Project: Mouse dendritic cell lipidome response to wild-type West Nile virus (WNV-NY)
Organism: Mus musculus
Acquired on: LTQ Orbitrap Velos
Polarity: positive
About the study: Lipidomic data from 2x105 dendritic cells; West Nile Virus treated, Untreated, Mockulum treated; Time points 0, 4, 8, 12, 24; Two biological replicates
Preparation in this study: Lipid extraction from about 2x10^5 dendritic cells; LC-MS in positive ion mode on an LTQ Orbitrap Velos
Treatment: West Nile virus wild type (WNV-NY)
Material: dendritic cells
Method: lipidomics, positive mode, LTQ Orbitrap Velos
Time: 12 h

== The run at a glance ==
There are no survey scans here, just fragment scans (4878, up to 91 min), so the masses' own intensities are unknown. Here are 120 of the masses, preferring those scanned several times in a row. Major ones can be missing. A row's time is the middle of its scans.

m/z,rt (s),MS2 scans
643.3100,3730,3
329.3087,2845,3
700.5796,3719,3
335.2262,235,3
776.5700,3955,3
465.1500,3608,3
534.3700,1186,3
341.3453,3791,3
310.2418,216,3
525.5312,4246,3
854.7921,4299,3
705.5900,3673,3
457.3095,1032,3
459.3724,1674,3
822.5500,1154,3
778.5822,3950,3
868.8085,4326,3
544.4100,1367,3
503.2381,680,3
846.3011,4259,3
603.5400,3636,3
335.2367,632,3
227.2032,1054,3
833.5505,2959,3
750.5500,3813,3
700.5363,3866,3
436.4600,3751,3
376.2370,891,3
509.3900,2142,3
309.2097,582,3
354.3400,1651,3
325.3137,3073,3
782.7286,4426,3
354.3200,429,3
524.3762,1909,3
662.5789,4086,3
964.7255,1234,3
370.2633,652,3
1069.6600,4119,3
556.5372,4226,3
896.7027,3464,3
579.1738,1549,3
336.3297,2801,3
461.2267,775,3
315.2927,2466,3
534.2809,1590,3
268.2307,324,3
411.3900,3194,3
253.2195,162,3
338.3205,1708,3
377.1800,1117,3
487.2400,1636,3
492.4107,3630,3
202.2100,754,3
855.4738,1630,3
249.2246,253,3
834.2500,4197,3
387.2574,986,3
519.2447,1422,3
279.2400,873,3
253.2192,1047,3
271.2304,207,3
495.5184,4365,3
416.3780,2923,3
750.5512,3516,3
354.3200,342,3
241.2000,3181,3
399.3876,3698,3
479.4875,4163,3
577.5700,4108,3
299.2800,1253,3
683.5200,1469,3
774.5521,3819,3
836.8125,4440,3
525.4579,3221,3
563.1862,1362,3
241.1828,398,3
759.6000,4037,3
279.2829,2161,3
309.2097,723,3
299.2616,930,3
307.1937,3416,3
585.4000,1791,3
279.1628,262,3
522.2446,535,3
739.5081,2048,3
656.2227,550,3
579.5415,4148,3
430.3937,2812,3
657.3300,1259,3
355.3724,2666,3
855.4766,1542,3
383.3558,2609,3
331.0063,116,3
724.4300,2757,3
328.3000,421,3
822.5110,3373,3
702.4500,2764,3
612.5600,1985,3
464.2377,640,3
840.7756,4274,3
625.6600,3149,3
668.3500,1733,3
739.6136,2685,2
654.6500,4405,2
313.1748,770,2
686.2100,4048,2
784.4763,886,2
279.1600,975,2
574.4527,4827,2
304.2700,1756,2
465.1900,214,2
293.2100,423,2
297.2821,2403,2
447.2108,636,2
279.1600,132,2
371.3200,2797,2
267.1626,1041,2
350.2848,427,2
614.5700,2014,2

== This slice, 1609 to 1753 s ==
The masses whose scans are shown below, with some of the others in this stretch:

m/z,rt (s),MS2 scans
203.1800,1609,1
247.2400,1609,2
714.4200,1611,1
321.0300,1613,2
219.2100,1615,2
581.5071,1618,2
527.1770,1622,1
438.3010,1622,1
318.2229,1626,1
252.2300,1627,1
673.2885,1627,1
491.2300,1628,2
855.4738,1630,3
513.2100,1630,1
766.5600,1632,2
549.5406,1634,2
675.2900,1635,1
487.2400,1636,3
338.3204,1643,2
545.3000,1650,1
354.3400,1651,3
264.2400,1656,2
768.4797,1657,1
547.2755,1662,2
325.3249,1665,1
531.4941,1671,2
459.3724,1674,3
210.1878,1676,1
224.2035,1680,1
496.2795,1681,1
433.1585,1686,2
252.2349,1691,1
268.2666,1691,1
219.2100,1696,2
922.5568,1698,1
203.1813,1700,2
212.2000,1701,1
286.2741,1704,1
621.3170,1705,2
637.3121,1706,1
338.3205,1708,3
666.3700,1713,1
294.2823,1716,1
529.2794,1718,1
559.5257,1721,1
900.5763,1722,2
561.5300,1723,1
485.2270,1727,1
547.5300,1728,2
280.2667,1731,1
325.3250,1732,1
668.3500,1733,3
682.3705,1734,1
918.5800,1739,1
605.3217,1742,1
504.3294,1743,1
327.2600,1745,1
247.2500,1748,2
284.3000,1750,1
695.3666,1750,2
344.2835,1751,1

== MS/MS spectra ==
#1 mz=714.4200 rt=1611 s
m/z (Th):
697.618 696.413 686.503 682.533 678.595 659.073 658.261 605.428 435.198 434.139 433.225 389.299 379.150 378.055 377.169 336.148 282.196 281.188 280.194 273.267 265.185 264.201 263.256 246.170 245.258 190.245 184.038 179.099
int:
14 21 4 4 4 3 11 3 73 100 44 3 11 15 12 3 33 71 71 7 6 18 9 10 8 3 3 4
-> C37H54F2N7O5+ fits the precursor's mass; [M+H]+ of C37H53F2N7O5. Structure not assigned.
Peaks: 696.413 = C37H52F2N7O4+; 434.139 = C18H18F2N7O4+; 273.267 = C14H33N4O+

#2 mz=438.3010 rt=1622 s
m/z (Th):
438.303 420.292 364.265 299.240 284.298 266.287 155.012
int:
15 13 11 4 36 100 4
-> LPE O-16:1, C21H44NO6P, [M+H]+ (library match). Compound class: ether lysophosphatidylethanolamine.
Peaks: 438.303 = C21H45NO6P+ precursor; 364.265 = C18H39NO4P+; 284.298 = C18H38NO+; 266.287 = C18H36N+; 155.012 = C3H8O5P+

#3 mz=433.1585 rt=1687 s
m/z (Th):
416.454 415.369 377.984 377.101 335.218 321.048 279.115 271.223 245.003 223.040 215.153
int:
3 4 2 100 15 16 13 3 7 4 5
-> Formula candidates: C22H27Cl2N4O+ 0.32.

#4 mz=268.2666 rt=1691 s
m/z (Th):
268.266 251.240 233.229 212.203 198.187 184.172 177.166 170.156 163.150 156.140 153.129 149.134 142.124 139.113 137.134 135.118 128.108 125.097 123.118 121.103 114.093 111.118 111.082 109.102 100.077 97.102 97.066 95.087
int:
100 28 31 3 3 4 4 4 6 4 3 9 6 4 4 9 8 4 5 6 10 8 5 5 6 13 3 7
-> Probably FA 17:1 amide, C17H33NO, as [M+H]+.
Peaks: 268.266 = C17H34NO+ precursor; 251.240 = C17H31O+; 233.229 = C17H29+; 212.203 = C13H26NO+; 198.187 = C12H24NO+; 184.172 = C11H22NO+; 170.156 = C10H20NO+; 156.140 = C9H18NO+; 153.129 = C10H17O+; 142.124 = C8H16NO+; 139.113 = C9H15O+; 137.134 = C10H17+; 135.118 = C10H15+; 128.108 = C7H14NO+; 125.097 = C8H13O+; 123.118 = C9H15+; 121.103 = C9H13+; 114.093 = C6H12NO+; 111.118 = C8H15+; 111.082 = C7H11O+; 109.102 = C8H13+; 100.077 = C5H10NO+; 97.102 = C7H13+; 97.066 = C6H9O+; 95.087 = C7H11+

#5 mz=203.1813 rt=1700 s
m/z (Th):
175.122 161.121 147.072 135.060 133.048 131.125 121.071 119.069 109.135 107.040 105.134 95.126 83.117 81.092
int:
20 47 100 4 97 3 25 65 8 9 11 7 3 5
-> Ion formula C15H23+; adduct and structure open. This scan alone may not settle the call. Some main peaks are unassigned, so the spectrum may be mixed.

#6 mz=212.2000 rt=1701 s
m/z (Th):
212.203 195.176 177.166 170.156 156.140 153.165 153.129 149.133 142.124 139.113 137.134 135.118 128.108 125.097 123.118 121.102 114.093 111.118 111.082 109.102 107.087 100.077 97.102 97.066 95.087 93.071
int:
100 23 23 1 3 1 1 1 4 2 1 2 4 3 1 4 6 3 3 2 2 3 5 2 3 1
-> C13H26NO+; most likely C13H25NO as [M+H]+. No structure assigned.
Peaks: 212.203 = C13H26NO+ precursor; 195.176 = C13H23O+; 177.166 = C13H21+; 156.140 = C9H18NO+; 153.165 = C11H21+; 142.124 = C8H16NO+; 139.113 = C9H15O+; 135.118 = C10H15+; 128.108 = C7H14NO+; 125.097 = C8H13O+; 123.118 = C9H15+; 114.093 = C6H12NO+; 111.118 = C8H15+; 111.082 = C7H11O+; 109.102 = C8H13+; 107.087 = C8H11+; 100.077 = C5H10NO+; 97.102 = C7H13+; 97.066 = C6H9O+; 95.087 = C7H11+

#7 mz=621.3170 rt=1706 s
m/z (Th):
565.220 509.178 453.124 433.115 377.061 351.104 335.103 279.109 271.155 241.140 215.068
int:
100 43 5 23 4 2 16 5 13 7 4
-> Ion formula C33H51O7P2+; adduct and structure open. This scan alone may not settle the call. Some main peaks are unassigned, so the spectrum may be mixed.

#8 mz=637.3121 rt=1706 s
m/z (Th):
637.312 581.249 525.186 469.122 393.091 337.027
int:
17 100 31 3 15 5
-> Ion formula probably C33H51O8P2+. Another ion of the same compound would help confirm this.
Peaks: 637.312 = C33H51O8P2+ precursor; 581.249 = C29H43O8P2+; 525.186 = C25H35O8P2+; 393.091 = C15H23O8P2+

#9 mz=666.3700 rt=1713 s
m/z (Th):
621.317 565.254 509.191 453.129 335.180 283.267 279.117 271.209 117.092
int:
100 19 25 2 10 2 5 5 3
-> Formula candidates: C38H52NO9+ 0.17; C31H56NO14+ 0.13. Precursor loses C2H7N to 621.317.

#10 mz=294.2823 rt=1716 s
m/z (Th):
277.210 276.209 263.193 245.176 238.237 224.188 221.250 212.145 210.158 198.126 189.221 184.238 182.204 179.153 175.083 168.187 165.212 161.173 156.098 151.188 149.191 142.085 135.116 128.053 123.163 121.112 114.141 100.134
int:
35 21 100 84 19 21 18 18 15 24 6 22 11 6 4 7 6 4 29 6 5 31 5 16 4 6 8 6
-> Ion formula C19H36NO+; adduct and structure open. This scan alone may not settle the call. Some main peaks are unassigned, so the spectrum may be mixed.

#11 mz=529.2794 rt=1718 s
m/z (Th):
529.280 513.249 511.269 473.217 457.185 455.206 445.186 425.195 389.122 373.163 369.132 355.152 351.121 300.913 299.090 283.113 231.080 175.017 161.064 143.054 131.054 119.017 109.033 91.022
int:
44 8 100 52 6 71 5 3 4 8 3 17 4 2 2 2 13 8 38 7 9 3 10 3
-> Formula candidates: C26H45N2O5S2+ 0.08. Precursor loses H2O to 511.269, C4H8 to 473.217.

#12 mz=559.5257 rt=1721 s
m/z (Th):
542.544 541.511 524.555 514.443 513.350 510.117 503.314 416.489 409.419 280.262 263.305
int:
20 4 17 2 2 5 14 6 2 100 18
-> Ion formula probably C36H67N2O2+. Another ion of the same compound would help confirm this.

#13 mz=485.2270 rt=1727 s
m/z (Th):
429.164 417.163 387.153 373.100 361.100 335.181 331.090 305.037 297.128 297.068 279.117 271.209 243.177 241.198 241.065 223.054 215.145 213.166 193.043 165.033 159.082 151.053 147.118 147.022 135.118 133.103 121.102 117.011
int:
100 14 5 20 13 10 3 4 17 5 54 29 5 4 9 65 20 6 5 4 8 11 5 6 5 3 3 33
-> Formula candidates: C32H34ClO2+ 0.08. Precursor loses C4H8 to 429.164, C5H8 to 417.163.

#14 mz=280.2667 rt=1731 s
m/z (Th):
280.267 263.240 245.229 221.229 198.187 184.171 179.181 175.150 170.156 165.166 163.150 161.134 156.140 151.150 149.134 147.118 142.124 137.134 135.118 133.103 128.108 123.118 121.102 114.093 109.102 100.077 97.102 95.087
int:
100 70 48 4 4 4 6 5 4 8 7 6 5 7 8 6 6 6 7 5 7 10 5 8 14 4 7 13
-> Ion formula probably C18H34NO+.
Peaks: 280.267 = C18H34NO+ precursor; 263.240 = C18H31O+; 245.229 = C18H29+; 221.229 = C16H29+; 198.187 = C12H24NO+; 184.171 = C11H22NO+; 179.181 = C13H23+; 170.156 = C10H20NO+; 165.166 = C12H21+; 163.150 = C12H19+; 156.140 = C9H18NO+; 151.150 = C11H19+; 149.134 = C11H17+; 147.118 = C11H15+; 142.124 = C8H16NO+; 137.134 = C10H17+; 135.118 = C10H15+; 133.103 = C10H13+; 128.108 = C7H14NO+; 123.118 = C9H15+; 121.102 = C9H13+; 114.093 = C6H12NO+; 109.102 = C8H13+; 100.077 = C5H10NO+; 97.102 = C7H13+; 95.087 = C7H11+

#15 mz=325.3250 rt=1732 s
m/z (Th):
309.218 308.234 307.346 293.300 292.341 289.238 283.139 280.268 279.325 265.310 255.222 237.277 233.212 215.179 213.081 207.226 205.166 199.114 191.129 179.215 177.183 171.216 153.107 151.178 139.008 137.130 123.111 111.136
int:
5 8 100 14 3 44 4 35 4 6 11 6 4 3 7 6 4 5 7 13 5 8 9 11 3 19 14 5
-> Precursor loses CH4O to 293.300, C2H7N to 280.268.

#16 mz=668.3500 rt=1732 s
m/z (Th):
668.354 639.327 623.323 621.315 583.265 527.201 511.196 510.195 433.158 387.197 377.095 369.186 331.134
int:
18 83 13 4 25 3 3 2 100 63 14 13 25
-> Formula candidates: C37H50NO10+ 0.09.

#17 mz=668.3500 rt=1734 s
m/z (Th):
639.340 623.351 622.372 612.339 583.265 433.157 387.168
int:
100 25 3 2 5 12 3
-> Formula candidates: C37H50NO10+ 0.12.

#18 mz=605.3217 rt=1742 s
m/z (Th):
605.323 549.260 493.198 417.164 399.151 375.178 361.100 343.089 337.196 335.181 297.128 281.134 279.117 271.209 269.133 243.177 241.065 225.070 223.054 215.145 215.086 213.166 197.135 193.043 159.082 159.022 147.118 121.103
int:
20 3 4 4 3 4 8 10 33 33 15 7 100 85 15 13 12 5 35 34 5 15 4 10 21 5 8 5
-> Likely Bis (2,4-di-tert-butylphenyl) pentaerythritol diphosphite, CC(C)(C)c1ccc(OP2OCC3(CO2)COP(Oc2ccc(C(C)(C)C)cc2C(C)(C)C)OC3)c(C(C)(C)C)c1 or a close isomer (C33H50O6P2, [M+H]+).
Peaks: 605.323 = C33H51O6P2+ precursor; 361.100 = C15H23O6P2+; 343.089 = C15H21O5P2+; 337.196 = C19H30O3P+; 271.209 = C19H27O+; 243.177 = C17H23O+; 215.145 = C15H19O+; 213.166 = C16H21+; 159.082 = C11H11O+; 159.022 = C6H8O3P+; 147.118 = C11H15+; 121.103 = C9H13+
Candidates for C33H50O6P2 [M+H]+, with the chance of each: 38% Bis (2,4-di-tert-butylphenyl) pentaerythritol diphosphite, CC(C)(C)c1ccc(OP2OCC3(CO2)COP(Oc2ccc(C(C)(C)C)cc2C(C)(C)C)OC3)c(C(C)(C)C)c1; 62% other

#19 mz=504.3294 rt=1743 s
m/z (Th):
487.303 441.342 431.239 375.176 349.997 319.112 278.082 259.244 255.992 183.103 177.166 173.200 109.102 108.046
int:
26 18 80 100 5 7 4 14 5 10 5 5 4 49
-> Ion formula probably C29H47NO4P+.
Peaks: 487.303 = C29H44O4P+; 431.239 = C25H36O4P+; 375.176 = C21H28O4P+; 319.112 = C17H20O4P+; 259.244 = C19H31+; 177.166 = C13H21+; 109.102 = C8H13+

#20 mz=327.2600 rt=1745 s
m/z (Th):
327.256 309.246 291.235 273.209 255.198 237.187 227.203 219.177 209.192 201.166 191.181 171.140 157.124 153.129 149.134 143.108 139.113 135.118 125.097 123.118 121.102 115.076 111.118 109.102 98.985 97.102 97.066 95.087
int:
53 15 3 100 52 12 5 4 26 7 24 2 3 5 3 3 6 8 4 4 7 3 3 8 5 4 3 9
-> Ion formula probably C19H35O4+.
Peaks: 327.256 = C19H35O4+ precursor; 309.246 = C19H33O3+; 273.209 = C15H29O4+; 255.198 = C15H27O3+; 237.187 = C15H25O2+; 227.203 = C14H27O2+; 209.192 = C14H25O+; 191.181 = C14H23+; 153.129 = C10H17O+; 139.113 = C9H15O+; 135.118 = C10H15+; 125.097 = C8H13O+; 121.102 = C9H13+; 109.102 = C8H13+; 97.102 = C7H13+; 95.087 = C7H11+

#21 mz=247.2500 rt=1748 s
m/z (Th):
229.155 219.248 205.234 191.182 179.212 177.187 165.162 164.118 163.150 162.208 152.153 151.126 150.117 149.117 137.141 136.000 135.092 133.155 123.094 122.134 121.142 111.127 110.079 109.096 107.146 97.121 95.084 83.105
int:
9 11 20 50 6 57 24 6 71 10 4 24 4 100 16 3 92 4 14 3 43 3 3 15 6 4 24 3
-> Unknown.

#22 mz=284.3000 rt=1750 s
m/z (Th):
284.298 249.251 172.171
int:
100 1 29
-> Ion formula probably C18H38NO+.
Peaks: 284.298 = C18H38NO+ precursor; 172.171 = C10H22NO+

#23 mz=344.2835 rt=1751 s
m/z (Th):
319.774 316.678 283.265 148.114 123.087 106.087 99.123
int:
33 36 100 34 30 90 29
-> Ion formula C19H38NO4+; adduct and structure open. This scan alone may not settle the call.
Peaks: 283.265 = C18H35O2+; 148.114 = C10H14N+; 106.087 = C4H12NO2+

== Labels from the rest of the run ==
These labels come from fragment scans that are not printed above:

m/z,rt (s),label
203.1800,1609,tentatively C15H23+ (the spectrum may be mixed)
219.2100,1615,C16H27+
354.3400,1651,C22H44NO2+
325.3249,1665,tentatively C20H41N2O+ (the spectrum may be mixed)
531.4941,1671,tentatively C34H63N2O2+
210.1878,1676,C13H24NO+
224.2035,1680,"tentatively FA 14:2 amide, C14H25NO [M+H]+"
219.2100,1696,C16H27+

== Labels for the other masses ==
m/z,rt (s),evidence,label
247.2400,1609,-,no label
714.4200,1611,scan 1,probably C37H53F2N7O5 [M+H]+
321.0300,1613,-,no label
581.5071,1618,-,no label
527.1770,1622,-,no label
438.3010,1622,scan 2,"putatively LPE O-16:1, C21H44NO6P [M+H]+"
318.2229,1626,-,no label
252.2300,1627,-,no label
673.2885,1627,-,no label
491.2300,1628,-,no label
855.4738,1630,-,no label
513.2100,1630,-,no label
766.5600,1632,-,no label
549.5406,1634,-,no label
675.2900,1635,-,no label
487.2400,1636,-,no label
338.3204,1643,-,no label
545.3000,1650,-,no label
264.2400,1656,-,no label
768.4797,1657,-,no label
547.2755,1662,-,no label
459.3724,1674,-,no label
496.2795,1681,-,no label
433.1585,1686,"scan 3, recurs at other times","no label (perhaps background, or a peak's tail)"
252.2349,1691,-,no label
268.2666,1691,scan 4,"likely FA 17:1 amide, C17H33NO [M+H]+, usually a lab contaminant"
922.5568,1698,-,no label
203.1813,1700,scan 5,probably C15H23+ (the spectrum may be mixed)
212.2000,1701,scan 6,probably C13H25NO [M+H]+
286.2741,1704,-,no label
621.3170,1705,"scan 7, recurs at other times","probably C33H51O7P2+ (the spectrum may be mixed) (perhaps background, or a peak's tail)"
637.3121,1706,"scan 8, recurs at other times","tentatively C33H51O8P2+ (perhaps background, or a peak's tail)"
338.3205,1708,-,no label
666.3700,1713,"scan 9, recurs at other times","no label (perhaps background, or a peak's tail)"
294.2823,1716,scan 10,probably C19H36NO+ (the spectrum may be mixed)
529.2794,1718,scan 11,no label
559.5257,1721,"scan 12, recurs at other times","tentatively C36H67N2O2+ (perhaps background, or a peak's tail)"
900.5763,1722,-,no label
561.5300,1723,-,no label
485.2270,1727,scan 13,no label
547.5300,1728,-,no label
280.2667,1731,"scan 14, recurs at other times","tentatively C18H34NO+ (perhaps background, or a peak's tail)"
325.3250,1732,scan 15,no label
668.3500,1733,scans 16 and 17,no label
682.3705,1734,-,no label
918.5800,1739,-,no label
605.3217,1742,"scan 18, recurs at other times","likely Bis (2,4-di-tert-butylphenyl) pentaerythritol diphosphite or an isomer, C33H50O6P2 [M+H]+, usually a lab contaminant (perhaps background, or a peak's tail)"
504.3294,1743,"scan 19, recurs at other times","tentatively C29H47NO4P+ (perhaps background, or a peak's tail)"
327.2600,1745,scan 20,tentatively C19H35O4+
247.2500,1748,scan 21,no label
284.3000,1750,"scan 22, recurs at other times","tentatively C18H38NO+ (perhaps background, or a peak's tail)"
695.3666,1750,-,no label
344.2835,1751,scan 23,probably C19H38NO4+